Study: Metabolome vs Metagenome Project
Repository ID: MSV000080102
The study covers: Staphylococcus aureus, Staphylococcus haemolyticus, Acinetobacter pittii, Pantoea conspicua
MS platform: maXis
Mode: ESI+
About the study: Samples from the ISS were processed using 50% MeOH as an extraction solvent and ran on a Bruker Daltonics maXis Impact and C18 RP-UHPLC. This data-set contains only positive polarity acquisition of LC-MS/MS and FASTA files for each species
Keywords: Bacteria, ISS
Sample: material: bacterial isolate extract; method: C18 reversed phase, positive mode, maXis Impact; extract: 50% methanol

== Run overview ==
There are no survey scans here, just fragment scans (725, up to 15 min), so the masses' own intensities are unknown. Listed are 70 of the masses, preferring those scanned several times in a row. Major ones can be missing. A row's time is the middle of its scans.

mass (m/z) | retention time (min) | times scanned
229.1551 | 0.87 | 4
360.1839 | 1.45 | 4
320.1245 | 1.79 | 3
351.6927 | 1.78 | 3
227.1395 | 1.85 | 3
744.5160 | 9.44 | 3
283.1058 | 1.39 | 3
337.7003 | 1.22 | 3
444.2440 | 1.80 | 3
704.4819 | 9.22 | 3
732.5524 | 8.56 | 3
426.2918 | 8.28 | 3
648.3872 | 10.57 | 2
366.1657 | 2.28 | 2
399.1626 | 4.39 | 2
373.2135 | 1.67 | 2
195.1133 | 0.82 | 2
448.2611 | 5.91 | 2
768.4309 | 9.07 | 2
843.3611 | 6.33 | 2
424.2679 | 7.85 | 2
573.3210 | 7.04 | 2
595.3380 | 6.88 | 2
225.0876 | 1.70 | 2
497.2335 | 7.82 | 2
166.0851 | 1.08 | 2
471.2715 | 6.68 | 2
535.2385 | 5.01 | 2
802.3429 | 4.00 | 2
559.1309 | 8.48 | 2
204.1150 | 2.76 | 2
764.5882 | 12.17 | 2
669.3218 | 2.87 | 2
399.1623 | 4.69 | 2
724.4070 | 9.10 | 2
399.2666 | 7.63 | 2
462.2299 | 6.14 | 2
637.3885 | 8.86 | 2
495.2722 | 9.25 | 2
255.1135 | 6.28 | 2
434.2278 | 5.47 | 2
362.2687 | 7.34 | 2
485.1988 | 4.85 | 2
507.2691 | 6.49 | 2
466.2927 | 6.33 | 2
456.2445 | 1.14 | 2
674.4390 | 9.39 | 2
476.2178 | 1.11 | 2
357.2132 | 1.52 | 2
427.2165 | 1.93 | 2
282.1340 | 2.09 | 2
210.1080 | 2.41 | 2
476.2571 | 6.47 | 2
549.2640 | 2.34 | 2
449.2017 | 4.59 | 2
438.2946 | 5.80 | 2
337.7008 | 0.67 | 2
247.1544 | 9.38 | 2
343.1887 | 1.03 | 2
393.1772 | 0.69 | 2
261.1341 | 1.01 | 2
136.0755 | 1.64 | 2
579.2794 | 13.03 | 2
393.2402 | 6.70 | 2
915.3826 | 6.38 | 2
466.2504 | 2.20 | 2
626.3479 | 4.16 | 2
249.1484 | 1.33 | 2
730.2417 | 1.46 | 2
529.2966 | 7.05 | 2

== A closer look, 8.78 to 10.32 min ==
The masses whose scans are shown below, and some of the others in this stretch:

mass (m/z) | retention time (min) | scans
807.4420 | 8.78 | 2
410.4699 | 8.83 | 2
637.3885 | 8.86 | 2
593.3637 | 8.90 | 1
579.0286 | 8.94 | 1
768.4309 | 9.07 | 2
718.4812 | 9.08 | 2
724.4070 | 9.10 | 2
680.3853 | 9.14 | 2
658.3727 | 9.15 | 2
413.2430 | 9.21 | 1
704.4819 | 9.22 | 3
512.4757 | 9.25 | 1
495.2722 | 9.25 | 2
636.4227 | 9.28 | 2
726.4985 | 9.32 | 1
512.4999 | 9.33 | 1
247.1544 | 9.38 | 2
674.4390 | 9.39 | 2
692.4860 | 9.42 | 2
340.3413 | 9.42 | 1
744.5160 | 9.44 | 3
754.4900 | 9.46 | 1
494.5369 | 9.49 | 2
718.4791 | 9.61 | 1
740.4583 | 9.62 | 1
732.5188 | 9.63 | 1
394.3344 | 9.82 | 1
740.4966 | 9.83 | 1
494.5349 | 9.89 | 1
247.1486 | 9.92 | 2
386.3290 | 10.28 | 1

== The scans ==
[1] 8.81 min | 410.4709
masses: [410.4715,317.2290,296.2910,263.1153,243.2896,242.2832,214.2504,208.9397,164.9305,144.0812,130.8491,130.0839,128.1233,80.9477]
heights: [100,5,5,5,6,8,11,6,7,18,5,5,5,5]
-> Tentative composition C28H60N+. This scan alone may not settle the call.

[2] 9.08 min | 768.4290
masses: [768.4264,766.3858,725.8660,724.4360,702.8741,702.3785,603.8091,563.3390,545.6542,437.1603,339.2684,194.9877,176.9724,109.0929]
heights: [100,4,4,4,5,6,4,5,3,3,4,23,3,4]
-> Losses from the precursor: CO2 to 724.4360.

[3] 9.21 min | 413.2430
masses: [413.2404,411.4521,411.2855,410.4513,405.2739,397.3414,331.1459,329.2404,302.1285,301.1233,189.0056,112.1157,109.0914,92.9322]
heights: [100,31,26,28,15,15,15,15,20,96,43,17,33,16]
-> No annotation.

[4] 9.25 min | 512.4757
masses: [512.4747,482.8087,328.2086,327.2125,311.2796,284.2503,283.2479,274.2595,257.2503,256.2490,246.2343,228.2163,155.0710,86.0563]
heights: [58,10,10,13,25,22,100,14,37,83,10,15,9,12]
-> Low-mass fragments fit 155.0710 C8H11O3+.

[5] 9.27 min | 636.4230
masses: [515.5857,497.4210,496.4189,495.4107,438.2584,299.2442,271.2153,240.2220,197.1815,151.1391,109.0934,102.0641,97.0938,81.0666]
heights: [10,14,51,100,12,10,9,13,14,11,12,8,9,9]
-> Tentative composition C32H63NO9P+.

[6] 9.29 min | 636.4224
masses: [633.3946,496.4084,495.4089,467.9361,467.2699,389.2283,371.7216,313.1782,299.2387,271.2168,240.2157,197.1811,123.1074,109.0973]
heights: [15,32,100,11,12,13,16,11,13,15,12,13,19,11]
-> Tentative composition C32H63NO9P+.

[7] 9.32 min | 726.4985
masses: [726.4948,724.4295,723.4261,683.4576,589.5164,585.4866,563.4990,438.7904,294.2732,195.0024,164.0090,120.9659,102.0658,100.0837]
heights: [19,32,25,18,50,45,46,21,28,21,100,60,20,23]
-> Low-mass fragments fit 102.0658 C3H8N3O+.

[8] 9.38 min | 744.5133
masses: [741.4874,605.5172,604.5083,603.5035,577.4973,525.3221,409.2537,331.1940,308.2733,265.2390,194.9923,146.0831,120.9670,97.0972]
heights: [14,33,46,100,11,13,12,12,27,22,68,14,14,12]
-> Tentative composition C40H75NO9P+. This scan alone may not settle the call. (p = 0.69).
Peaks:
- m/z 525.3221 C28H48NO6P+•
- m/z 409.2537 C30H33O+
- m/z 331.1940 C23H25NO+•

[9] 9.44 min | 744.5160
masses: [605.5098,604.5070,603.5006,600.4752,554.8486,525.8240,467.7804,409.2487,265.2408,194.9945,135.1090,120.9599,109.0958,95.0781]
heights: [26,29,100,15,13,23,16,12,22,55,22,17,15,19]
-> Tentative composition C40H75NO9P+.

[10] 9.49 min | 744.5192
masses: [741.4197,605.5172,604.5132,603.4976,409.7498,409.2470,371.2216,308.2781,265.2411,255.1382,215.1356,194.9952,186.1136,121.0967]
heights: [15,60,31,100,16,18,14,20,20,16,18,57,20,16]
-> Tentative composition C40H75NO9P+. This scan alone may not settle the call.

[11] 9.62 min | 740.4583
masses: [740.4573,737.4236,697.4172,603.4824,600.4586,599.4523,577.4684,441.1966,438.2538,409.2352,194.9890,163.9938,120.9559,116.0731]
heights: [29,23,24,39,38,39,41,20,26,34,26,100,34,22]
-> Unknown.

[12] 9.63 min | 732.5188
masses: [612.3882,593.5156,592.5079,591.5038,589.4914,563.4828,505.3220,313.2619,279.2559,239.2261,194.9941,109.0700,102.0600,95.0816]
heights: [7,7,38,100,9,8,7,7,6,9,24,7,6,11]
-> Ion C39H75NO9P+, likely [M+H]+ of C39H74NO9P; structure open.

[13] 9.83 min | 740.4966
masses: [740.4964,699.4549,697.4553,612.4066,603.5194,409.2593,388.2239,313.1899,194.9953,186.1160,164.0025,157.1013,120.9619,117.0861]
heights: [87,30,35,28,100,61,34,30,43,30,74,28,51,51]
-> Low-mass fragments fit 157.1013 C12H13+.

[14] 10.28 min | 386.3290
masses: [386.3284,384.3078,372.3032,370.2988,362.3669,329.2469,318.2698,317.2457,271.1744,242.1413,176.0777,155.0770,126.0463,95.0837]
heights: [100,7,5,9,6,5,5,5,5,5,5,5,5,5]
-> Tentative composition C22H44NO4+. This scan alone may not settle the call.

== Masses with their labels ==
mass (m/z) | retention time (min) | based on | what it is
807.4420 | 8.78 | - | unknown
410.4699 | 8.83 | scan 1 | tentatively C28H60N+
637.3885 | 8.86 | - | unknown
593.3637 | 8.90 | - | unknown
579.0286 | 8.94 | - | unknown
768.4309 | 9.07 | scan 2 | unknown
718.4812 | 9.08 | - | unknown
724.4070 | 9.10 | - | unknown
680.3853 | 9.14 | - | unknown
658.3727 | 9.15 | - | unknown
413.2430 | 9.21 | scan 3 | unknown
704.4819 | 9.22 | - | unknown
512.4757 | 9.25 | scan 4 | unknown
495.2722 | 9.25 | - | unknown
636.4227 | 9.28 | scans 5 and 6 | tentatively C32H63NO9P+
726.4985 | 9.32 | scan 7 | unknown
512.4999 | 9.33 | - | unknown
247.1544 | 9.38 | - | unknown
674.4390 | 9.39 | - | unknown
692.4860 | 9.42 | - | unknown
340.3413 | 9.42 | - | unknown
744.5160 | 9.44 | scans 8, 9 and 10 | tentatively C40H75NO9P+
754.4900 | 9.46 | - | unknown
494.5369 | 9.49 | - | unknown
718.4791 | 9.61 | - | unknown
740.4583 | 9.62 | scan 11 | unknown
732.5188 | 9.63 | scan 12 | probably C39H74NO9P [M+H]+
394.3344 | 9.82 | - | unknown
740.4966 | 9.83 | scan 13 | unknown
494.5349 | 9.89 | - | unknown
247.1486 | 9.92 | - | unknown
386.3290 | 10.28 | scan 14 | tentatively C22H44NO4+